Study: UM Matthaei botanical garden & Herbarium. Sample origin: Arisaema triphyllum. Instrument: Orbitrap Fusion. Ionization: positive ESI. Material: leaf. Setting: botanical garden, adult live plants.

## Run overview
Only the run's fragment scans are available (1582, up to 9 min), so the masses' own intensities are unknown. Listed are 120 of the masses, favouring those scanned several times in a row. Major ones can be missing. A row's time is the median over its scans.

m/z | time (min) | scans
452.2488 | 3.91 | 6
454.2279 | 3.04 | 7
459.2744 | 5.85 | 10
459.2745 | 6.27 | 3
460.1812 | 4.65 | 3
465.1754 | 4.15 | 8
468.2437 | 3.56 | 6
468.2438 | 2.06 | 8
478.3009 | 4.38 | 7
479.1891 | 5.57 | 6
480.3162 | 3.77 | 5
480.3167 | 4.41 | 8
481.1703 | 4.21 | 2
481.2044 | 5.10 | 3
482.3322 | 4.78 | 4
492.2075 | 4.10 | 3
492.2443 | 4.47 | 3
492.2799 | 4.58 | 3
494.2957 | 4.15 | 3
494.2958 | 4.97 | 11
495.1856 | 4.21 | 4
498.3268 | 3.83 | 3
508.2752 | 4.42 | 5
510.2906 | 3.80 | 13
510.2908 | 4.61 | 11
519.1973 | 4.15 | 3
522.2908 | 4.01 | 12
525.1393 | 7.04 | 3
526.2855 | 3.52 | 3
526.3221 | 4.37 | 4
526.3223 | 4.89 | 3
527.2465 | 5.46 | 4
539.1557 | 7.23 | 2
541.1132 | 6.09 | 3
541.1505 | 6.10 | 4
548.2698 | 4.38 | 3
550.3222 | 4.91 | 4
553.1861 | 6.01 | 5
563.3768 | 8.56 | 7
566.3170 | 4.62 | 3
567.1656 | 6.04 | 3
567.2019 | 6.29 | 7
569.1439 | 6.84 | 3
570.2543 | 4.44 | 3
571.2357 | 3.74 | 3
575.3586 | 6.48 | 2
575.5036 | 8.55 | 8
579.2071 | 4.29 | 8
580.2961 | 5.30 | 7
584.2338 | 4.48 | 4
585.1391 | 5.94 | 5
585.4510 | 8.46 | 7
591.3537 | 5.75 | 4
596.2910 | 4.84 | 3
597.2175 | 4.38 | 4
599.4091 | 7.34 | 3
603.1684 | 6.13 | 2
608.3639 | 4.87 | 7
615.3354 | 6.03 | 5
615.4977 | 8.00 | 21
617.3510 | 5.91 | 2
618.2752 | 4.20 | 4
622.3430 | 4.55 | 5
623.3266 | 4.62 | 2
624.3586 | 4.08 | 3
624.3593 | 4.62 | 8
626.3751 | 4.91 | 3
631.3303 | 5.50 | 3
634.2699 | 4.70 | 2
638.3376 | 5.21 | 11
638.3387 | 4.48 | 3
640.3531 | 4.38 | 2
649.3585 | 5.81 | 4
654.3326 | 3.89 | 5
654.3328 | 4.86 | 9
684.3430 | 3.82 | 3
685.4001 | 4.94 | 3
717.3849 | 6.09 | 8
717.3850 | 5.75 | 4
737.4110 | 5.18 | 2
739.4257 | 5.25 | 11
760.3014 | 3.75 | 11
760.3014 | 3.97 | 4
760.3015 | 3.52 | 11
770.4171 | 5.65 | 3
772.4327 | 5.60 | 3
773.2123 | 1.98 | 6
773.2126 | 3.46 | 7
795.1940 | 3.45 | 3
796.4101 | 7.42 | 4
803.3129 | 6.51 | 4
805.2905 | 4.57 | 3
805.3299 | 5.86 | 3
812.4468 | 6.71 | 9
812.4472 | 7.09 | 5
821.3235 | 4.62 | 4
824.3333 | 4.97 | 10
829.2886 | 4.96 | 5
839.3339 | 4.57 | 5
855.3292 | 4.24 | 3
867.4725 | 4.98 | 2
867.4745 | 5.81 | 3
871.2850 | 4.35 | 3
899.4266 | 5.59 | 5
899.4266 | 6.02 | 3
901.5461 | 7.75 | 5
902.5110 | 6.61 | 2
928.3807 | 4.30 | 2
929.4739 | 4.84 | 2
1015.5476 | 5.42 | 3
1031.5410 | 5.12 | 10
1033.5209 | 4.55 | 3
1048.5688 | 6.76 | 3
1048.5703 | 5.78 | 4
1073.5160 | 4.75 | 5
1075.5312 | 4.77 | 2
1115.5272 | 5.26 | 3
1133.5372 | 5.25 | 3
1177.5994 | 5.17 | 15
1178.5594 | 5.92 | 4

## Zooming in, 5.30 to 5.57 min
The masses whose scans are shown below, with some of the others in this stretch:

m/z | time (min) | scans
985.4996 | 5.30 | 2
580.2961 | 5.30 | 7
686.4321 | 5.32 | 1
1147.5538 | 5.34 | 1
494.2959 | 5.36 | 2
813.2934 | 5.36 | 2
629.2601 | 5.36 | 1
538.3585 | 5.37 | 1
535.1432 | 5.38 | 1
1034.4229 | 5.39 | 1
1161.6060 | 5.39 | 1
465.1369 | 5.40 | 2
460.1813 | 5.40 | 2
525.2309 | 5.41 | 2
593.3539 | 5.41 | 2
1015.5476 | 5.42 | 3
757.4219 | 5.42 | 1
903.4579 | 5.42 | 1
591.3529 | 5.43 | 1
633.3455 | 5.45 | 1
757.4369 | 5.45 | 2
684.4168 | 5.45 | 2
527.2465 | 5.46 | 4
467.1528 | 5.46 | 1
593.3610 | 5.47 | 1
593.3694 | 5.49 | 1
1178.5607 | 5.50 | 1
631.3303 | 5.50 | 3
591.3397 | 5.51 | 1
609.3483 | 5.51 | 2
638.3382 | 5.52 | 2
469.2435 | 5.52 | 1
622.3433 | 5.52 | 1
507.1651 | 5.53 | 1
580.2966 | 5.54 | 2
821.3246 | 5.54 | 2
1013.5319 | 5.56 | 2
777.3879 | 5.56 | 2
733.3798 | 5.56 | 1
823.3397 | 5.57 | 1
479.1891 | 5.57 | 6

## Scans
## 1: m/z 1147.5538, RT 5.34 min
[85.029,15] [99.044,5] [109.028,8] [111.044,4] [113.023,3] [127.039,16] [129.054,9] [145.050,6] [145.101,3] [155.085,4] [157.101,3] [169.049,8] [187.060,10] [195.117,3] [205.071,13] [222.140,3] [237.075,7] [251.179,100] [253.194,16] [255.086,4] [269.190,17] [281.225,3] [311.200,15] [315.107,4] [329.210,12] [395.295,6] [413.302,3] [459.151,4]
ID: Ion formula probably C53H88NaO25+. Another ion of the same compound would help confirm this.
Annotated peaks:
- 395.295 C27H39O2+
- 329.210 C21H29O3+
- 311.200 C21H27O2+
- 269.190 C19H25O+
- 253.194 C19H25+
- 251.179 C19H23+
- 237.075 C12H13O5+
- 205.071 C8H13O6+
- 187.060 C8H11O5+
- 169.049 C8H9O4+
- 155.085 C12H11+
- 145.050 C6H9O4+
- 129.054 C6H9O3+
- 127.039 C6H7O3+
- 111.044 C6H7O2+
- 109.028 C6H5O2+
- 99.044 C5H7O2+
- 85.029 C4H5O2+

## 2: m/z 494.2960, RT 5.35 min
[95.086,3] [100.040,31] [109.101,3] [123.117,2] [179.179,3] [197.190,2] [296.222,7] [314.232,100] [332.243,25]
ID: Ion formula C23H44NO10+; adduct and structure open. Likely class: Fatty Acyls.
Annotated peaks:
- 332.243 C17H34NO5+
- 314.232 C17H32NO4+
- 296.222 C17H30NO3+
- 100.040 C4H6NO2+

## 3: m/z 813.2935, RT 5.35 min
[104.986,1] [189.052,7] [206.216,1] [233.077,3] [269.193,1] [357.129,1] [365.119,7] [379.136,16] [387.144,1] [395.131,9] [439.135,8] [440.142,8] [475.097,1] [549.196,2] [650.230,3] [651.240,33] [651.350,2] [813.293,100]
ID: Ion C39H50NaO17+, likely [M+Na]+ of C39H50O17; structure open. Likely class: Lignan glycosides.
Structure candidates for C39H50O17 [M+Na]+, most likely first:
- 0.09 COc1cc(C2OCC3C(c4cc(OC)c(OC(CO)Cc5cc(OC)c(OC6OC(CO)C(O)C(O)C6O)c(OC)c5)c(OC)c4)OCC23)cc(OC)c1O (in silico)
- 0.06 COc1cc(C2OCC3C(c4cc(OC)c(OC(CO)Cc5ccc(OC)c(OC6OC(CO)C(O)C(O)C6O)c5OC)c(OC)c4)OCC23)cc(OC)c1O (in silico)
- 0.04 COc1cc(C2OCC3C(c4cc(OC)c(OC(C)C(O)c5cc(OC)c(OC6OC(CO)C(O)C(O)C6O)c(OC)c5)c(OC)c4)OCC23)cc(OC)c1O (in silico)
- 0.81 none of these
Annotated peaks:
- 813.293 C39H50NaO17+ (precursor)
- 651.240 C33H40NaO12+
- 440.142 C31H20O3+•
- 439.135 C22H24NaO8+
- 395.131 C17H24NaO9+
- 379.136 C17H24NaO8+
- 365.119 C16H22NaO8+
- 189.052 C9H10NaO3+

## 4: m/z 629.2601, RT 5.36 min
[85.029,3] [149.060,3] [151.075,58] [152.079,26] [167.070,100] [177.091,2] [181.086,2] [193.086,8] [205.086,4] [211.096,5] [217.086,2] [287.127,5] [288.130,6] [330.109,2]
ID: Ion formula probably C33H41O12+.
Annotated peaks:
- 287.127 C17H19O4+
- 211.096 C11H15O4+
- 193.086 C11H13O3+
- 167.070 C9H11O3+
- 151.075 C9H11O2+

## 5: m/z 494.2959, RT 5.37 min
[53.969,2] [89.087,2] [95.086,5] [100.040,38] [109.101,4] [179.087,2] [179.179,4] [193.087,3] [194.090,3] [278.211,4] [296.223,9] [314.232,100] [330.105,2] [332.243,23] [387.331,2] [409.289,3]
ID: Ion formula C23H44NO10+; adduct and structure open. Likely class: Fatty Acyls.
Annotated peaks:
- 332.243 C17H34NO5+
- 314.232 C17H32NO4+
- 296.223 C17H30NO3+
- 100.040 C4H6NO2+
- 95.086 C7H11+

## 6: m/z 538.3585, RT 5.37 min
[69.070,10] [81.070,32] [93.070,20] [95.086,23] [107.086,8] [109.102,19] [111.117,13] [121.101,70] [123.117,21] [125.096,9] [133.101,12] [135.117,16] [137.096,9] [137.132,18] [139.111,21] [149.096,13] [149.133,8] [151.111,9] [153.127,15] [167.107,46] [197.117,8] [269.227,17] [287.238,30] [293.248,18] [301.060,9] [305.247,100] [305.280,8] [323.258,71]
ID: Fragments with one fitting formula: 153.127 C10H17O+, 149.133 C11H17+, 149.096 C10H13O+, 139.111 C9H15O+, 137.132 C10H17+, 137.096 C9H13O+, 135.117 C10H15+, 133.101 C10H13+, 125.096 C8H13O+, 123.117 C9H15+, 121.101 C9H13+, 111.117 C8H15+, 109.102 C8H13+, 107.086 C8H11+, 95.086 C7H11+, 93.070 C7H9+, 81.070 C6H9+, 69.070 C5H9+.

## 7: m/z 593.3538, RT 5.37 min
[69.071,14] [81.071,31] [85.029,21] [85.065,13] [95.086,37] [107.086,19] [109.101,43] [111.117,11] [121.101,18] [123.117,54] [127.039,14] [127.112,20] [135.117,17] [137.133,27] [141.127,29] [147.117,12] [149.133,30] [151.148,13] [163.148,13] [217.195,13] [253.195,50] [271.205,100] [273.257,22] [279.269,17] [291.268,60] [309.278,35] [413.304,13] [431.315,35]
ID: Ion formula probably C29H53O12+. This scan alone may not settle the call.
Annotated peaks:
- 431.315 C27H43O4+
- 413.304 C27H41O3+
- 309.278 C20H37O2+
- 291.268 C20H35O+
- 279.269 C19H35O+
- 273.257 C20H33+
- 271.205 C19H27O+
- 253.195 C19H25+
- 217.195 C16H25+
- 163.148 C12H19+
- 151.148 C11H19+
- 149.133 C11H17+
- 147.117 C11H15+
- 141.127 C9H17O+
- 137.133 C10H17+
- 135.117 C10H15+
- 127.112 C8H15O+
- 127.039 C6H7O3+
- 123.117 C9H15+
- 121.101 C9H13+
- 111.117 C8H15+
- 109.101 C8H13+
- 107.086 C8H11+
- 95.086 C7H11+
- 85.065 C5H9O+
- 85.029 C4H5O2+
- 81.071 C6H9+
- 69.071 C5H9+

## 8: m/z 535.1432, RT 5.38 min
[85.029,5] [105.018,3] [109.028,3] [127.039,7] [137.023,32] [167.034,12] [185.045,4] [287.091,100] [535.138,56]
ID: Candidate ion formulas, none certain: C25H27O13+ 0.89. If right, neutral C25H26O13, [M+H]+. Assuming C25H27O13+: fragments: 287.091 C16H15O5+, 167.034 C8H7O4+, 137.023 C7H5O3+, 127.039 C6H7O3+, 85.029 C4H5O2+.

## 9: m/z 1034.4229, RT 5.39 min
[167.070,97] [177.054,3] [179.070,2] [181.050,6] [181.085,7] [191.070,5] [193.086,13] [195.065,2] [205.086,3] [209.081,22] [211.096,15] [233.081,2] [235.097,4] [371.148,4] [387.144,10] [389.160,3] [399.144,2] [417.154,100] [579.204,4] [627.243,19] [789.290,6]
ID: Ion formula probably C50H68NO22+. Another ion of the same compound would help confirm this.
Annotated peaks:
- 627.243 C33H39O12+
- 417.154 C22H25O8+
- 387.144 C21H23O7+
- 371.148 C21H23O6+
- 211.096 C11H15O4+
- 209.081 C11H13O4+
- 193.086 C11H13O3+
- 191.070 C11H11O3+
- 181.085 C10H13O3+
- 181.050 C9H9O4+
- 167.070 C9H11O3+

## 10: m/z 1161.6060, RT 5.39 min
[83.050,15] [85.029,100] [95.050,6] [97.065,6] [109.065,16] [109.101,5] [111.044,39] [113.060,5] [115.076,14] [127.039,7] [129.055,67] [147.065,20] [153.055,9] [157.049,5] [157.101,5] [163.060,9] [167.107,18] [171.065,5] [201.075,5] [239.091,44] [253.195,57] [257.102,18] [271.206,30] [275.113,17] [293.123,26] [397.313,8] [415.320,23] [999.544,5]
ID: Tentatively CC1CCC2(OC1)OC1CC3C4CC=C5CC(OC6OC(CO)C(OC7OC(C)C(OC8OC(C)C(OC9OC(C)C(OC%10OC(C)C(O)C(O)C%10O)C(O)C9O)C(O)C8O)C(O)C7O)C(O)C6O)CCC5(C)C4CCC3(C)C1C2C or a related isomer (C57H92O24, [M+H]+).
Annotated peaks:
- 415.320 C27H43O3+
- 293.123 C12H21O8+
- 275.113 C12H19O7+
- 271.206 C19H27O+
- 257.102 C12H17O6+
- 253.195 C19H25+
- 239.091 C12H15O5+
- 201.075 C9H13O5+
- 171.065 C8H11O4+
- 167.107 C10H15O2+
- 163.060 C6H11O5+
- 157.101 C12H13+
- 157.049 C7H9O4+
- 153.055 C8H9O3+
- 147.065 C6H11O4+
- 129.055 C6H9O3+
- 127.039 C6H7O3+
- 115.076 C6H11O2+
- 113.060 C6H9O2+
- 111.044 C6H7O2+
- 109.101 C8H13+
- 109.065 C7H9O+
- 97.065 C6H9O+
- 95.050 C6H7O+
- 85.029 C4H5O2+
- 83.050 C5H7O+

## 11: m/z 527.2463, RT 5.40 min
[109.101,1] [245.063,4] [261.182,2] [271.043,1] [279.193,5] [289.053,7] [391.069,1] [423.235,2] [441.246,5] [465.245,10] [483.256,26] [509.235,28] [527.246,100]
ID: Ion C24H40NaO11+, likely [M+Na]+ of C24H40O11; structure open.
Annotated peaks:
- 527.246 C24H40NaO11+ (precursor)
- 509.235 C24H38NaO10+ (loss of H2O)
- 483.256 C23H40NaO9+ (loss of CO2)
- 465.245 C23H38NaO8+ (loss of CH2O3)
- 441.246 C21H38NaO8+ (loss of C3H2O3)
- 423.235 C21H36NaO7+
- 289.053 C9H14NaO9+
- 279.193 C15H28NaO3+
- 261.182 C15H26NaO2+
- 245.063 C8H14NaO7+

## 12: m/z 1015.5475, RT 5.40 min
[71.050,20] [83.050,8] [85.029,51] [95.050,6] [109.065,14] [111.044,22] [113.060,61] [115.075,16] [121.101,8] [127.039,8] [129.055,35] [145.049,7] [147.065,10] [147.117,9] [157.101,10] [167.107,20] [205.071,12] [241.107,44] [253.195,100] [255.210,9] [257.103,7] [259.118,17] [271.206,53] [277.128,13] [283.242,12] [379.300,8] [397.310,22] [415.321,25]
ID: Tentatively CC1CCC2(OC1)OC1CC3C4CC=C5CC(OC6OC(CO)C(OC7OC(C)C(O)C(O)C7OC7OC(C)C(O)C(O)C7O)C(OC7OC(C)C(O)C(O)C7O)C6O)CCC5(C)C4CCC3(C)C1C2C or a related isomer (C51H82O20, [M+H]+). Likely class: Steroids and steroid derivatives.
Annotated peaks:
- 415.321 C27H43O3+
- 397.310 C27H41O2+
- 379.300 C27H39O+
- 283.242 C21H31+
- 277.128 C12H21O7+
- 271.206 C19H27O+
- 259.118 C12H19O6+
- 257.103 C12H17O6+
- 255.210 C19H27+
- 253.195 C19H25+
- 241.107 C12H17O5+
- 205.071 C8H13O6+
- 167.107 C10H15O2+
- 157.101 C12H13+
- 147.117 C11H15+
- 147.065 C6H11O4+
- 145.049 C6H9O4+
- 129.055 C6H9O3+
- 127.039 C6H7O3+
- 121.101 C9H13+
- 115.075 C6H11O2+
- 113.060 C6H9O2+
- 111.044 C6H7O2+
- 109.065 C7H9O+
- 95.050 C6H7O+
- 85.029 C4H5O2+
- 83.050 C5H7O+
- 71.050 C4H7O+

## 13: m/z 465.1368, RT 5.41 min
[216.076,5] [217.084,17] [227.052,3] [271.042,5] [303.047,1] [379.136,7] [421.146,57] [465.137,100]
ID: Ion C20H26NaO11+, likely [M+Na]+ of C20H26O11; structure open.
Structure candidates for C20H26O11 [M+Na]+, most likely first:
- 0.18 CC=Cc1cc(OC)c(OC2OC(COC(=O)CC(=O)O)C(O)C(O)C2O)c(OC)c1 (in silico)
- 0.82 none of these
Annotated peaks:
- 465.137 C20H26NaO11+ (precursor)
- 421.146 C19H26NaO9+ (loss of CO2)
- 379.136 C17H24NaO8+ (loss of C3H2O3)
- 271.042 C9H12NaO8+
- 227.052 C8H12NaO6+
- 217.084 C11H14NaO3+

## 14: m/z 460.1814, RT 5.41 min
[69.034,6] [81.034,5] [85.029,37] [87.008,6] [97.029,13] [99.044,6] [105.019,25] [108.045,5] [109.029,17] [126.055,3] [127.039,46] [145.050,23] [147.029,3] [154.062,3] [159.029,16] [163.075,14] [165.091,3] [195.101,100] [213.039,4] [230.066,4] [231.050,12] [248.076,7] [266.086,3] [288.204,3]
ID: Appears at about the same time as scan 13, and the two masses fit one molecule, C20H26O11, as [M+Na]+ there and [M+NH4]+ here. The ion is then C20H30NO11+.
Structure candidates for C20H26O11 [M+NH4]+, most likely first:
- 0.11 C=CCc1cc(OC)c(OC2OC(COC(=O)CC(=O)O)C(O)C(O)C2O)c(OC)c1 (in silico)
- 0.89 none of these
Annotated peaks:
- 248.076 C9H14NO7+
- 231.050 C9H11O7+
- 230.066 C9H12NO6+
- 195.101 C11H15O3+
- 163.075 C10H11O2+
- 159.029 C6H7O5+
- 145.050 C6H9O4+
- 127.039 C6H7O3+
- 109.029 C6H5O2+
- 105.019 C3H5O4+
- 99.044 C5H7O2+
- 97.029 C5H5O2+
- 87.008 C3H3O3+
- 85.029 C4H5O2+
- 81.034 C5H5O+
- 69.034 C4H5O+

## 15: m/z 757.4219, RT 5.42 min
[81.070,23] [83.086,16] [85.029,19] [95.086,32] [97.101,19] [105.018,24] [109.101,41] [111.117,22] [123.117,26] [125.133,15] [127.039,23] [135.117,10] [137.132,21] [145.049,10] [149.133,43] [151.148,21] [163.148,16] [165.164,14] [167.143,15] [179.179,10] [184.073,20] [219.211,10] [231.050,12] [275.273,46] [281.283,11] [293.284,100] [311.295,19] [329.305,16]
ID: Candidate ion formulas, none certain: C35H65O17+ 0.59; C46H62O7P+ 0.14. If right, neutral C35H64O17, [M+H]+. Assuming C35H65O17+: fragments: 329.305 C20H41O3+, 311.295 C20H39O2+, 293.284 C20H37O+, 281.283 C19H37O+, 275.273 C20H35+, 231.050 C9H11O7+, 219.211 C16H27+, 179.179 C13H23+, 167.143 C11H19O+, 165.164 C12H21+, 163.148 C12H19+, 151.148 C11H19+, 149.133 C11H17+, 145.049 C6H9O4+, 137.132 C10H17+, 135.117 C10H15+, 127.039 C6H7O3+, 125.133 C9H17+, 123.117 C9H15+, 111.117 C8H15+, 109.101 C8H13+, 105.018 C3H5O4+, 97.101 C7H13+, 95.086 C7H11+, 85.029 C4H5O2+, 83.086 C6H11+, 81.070 C6H9+.

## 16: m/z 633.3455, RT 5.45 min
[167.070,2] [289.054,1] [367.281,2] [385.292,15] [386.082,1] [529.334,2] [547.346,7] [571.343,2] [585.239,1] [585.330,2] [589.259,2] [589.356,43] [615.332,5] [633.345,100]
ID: Ion formula probably C29H54NaO13+. Another ion of the same compound would help confirm this.
Annotated peaks:
- 633.345 C29H54NaO13+ (precursor)
- 589.356 C28H54NaO11+ (loss of CO2)
- 571.343 C28H52NaO10+ (loss of CH2O3)
- 547.346 C26H52NaO10+ (loss of C3H2O3)
- 529.334 C26H50NaO9+
- 385.292 C20H42NaO5+
- 367.281 C20H40NaO4+
- 167.070 C9H11O3+

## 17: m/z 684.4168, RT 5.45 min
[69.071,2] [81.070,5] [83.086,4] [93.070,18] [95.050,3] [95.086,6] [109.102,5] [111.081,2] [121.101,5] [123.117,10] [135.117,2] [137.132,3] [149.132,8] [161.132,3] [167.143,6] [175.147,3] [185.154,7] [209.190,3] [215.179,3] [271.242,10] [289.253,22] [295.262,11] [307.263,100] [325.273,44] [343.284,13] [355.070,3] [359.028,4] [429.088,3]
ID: Ion formula probably C32H62NO14+.
Annotated peaks:
- 343.284 C20H39O4+
- 325.273 C20H37O3+
- 307.263 C20H35O2+
- 295.262 C19H35O2+
- 289.253 C20H33O+
- 271.242 C20H31+
- 185.154 C11H21O2+
- 167.143 C11H19O+
- 149.132 C11H17+
- 123.117 C9H15+
- 121.101 C9H13+
- 109.102 C8H13+
- 95.086 C7H11+
- 93.070 C7H9+
- 83.086 C6H11+
- 81.070 C6H9+

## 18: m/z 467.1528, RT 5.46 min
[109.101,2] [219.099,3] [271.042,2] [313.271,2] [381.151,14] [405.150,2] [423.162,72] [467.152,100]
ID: Ion C20H28NaO11+, likely [M+Na]+ of C20H28O11; structure open.
Annotated peaks:
- 467.152 C20H28NaO11+ (precursor)
- 423.162 C19H28NaO9+ (loss of CO2)
- 381.151 C17H26NaO8+ (loss of C3H2O3)
- 219.099 C11H16NaO3+

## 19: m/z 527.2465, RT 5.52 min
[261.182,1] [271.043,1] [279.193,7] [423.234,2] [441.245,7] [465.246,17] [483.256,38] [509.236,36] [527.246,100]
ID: Ion C24H40NaO11+, likely [M+Na]+ of C24H40O11; structure open.
Annotated peaks:
- 527.246 C24H40NaO11+ (precursor)
- 509.236 C24H38NaO10+ (loss of H2O)
- 483.256 C23H40NaO9+ (loss of CO2)
- 465.246 C23H38NaO8+ (loss of CH2O3)
- 441.245 C21H38NaO8+ (loss of C3H2O3)
- 423.234 C21H36NaO7+
- 279.193 C15H28NaO3+

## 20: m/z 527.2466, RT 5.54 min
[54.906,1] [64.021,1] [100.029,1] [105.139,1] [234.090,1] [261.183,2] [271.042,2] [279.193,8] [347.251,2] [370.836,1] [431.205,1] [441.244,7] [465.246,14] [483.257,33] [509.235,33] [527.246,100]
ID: Ion C24H40NaO11+, likely [M+Na]+ of C24H40O11; structure open.
Annotated peaks:
- 527.246 C24H40NaO11+ (precursor)
- 509.235 C24H38NaO10+ (loss of H2O)
- 483.257 C23H40NaO9+ (loss of CO2)
- 465.246 C23H38NaO8+ (loss of CH2O3)
- 441.244 C21H38NaO8+ (loss of C3H2O3)
- 279.193 C15H28NaO3+
- 271.042 C9H12NaO8+
- 261.183 C15H26NaO2+

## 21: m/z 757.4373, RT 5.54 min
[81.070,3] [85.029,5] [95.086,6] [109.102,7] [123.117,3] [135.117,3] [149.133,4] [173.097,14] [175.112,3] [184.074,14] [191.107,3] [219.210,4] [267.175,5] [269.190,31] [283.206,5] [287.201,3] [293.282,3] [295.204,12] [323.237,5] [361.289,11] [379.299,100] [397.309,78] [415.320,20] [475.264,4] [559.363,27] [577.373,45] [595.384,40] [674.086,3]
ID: Ion C39H65O14+, likely [M+H]+ of C39H64O14; structure open. Likely class: Steroids and steroid derivatives.
Annotated peaks:
- 595.384 C33H55O9+
- 577.373 C33H53O8+
- 559.363 C33H51O7+
- 415.320 C27H43O3+
- 397.309 C27H41O2+
- 379.299 C27H39O+
- 361.289 C27H37+
- 323.237 C23H31O+
- 295.204 C21H27O+
- 283.206 C20H27O+
- 269.190 C19H25O+
- 267.175 C19H23O+
- 173.097 C12H13O+
- 149.133 C11H17+
- 109.102 C8H13+
- 95.086 C7H11+
- 85.029 C4H5O2+

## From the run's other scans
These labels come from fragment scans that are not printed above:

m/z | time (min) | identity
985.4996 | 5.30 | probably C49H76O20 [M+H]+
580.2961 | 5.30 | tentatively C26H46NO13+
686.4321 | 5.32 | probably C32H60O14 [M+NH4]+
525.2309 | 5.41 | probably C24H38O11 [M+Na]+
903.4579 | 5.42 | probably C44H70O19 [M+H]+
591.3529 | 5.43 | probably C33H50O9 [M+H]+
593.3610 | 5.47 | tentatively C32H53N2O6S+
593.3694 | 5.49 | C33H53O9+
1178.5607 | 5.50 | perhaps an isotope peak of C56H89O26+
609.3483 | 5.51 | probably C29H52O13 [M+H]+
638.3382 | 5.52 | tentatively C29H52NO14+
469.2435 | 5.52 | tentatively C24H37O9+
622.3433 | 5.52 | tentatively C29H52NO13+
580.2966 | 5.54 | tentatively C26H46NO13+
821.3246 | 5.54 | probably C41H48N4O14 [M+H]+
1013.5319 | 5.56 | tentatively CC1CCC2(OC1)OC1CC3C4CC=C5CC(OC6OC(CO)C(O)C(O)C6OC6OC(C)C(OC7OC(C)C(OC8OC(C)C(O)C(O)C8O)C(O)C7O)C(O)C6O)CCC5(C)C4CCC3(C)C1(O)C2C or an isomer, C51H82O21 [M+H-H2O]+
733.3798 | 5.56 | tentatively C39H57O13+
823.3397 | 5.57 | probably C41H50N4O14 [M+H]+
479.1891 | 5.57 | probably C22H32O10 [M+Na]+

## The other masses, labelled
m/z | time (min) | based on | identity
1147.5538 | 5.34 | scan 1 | tentatively C53H88NaO25+
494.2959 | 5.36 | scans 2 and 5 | C23H44NO10+
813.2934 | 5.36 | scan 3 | probably C39H50O17 [M+Na]+
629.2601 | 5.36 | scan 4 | tentatively C33H41O12+
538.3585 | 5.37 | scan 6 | unassigned
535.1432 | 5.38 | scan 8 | unassigned
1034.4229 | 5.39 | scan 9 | tentatively C50H68NO22+
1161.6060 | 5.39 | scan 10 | tentatively CC1CCC2(OC1)OC1CC3C4CC=C5CC(OC6OC(CO)C(OC7OC(C)C(OC8OC(C)C(OC9OC(C)C(OC%10OC(C)C(O)C(O)C%10O)C(O)C9O)C(O)C8O)C(O)C7O)C(O)C6O)CCC5(C)C4CCC3(C)C1C2C or an isomer, C57H92O24 [M+H]+
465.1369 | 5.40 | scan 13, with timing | probably [M+Na]+ of the molecule that gives 460.1813 (C20H26O11)
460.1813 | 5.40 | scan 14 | probably C20H26O11 [M+NH4]+
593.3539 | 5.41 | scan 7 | tentatively C29H53O12+
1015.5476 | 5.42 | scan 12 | tentatively CC1CCC2(OC1)OC1CC3C4CC=C5CC(OC6OC(CO)C(OC7OC(C)C(O)C(O)C7OC7OC(C)C(O)C(O)C7O)C(OC7OC(C)C(O)C(O)C7O)C6O)CCC5(C)C4CCC3(C)C1C2C or an isomer, C51H82O20 [M+H]+
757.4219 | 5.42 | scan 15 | unassigned
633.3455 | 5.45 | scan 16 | tentatively C29H54NaO13+
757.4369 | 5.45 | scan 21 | probably C39H64O14 [M+H]+
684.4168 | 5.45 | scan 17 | tentatively C32H62NO14+
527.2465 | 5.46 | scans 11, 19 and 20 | probably C24H40O11 [M+Na]+
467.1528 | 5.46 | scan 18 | probably C20H28O11 [M+Na]+
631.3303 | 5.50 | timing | probably [M+Na]+ of the molecule that gives 609.3483 (C29H52O13)
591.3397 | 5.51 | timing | probably [M+H-H2O]+ of the molecule that gives 609.3483 (C29H52O13)
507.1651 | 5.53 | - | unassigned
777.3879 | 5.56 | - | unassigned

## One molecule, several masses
- At 5.40 min, 2 masses probably come from one molecule, C20H26O11: 460.1813 [M+NH4]+ and 465.1369 [M+Na]+.
- At 5.51 min, 3 masses probably come from one molecule, C29H52O13: 609.3483 [M+H]+, 631.3303 [M+Na]+ and 591.3397 [M+H-H2O]+.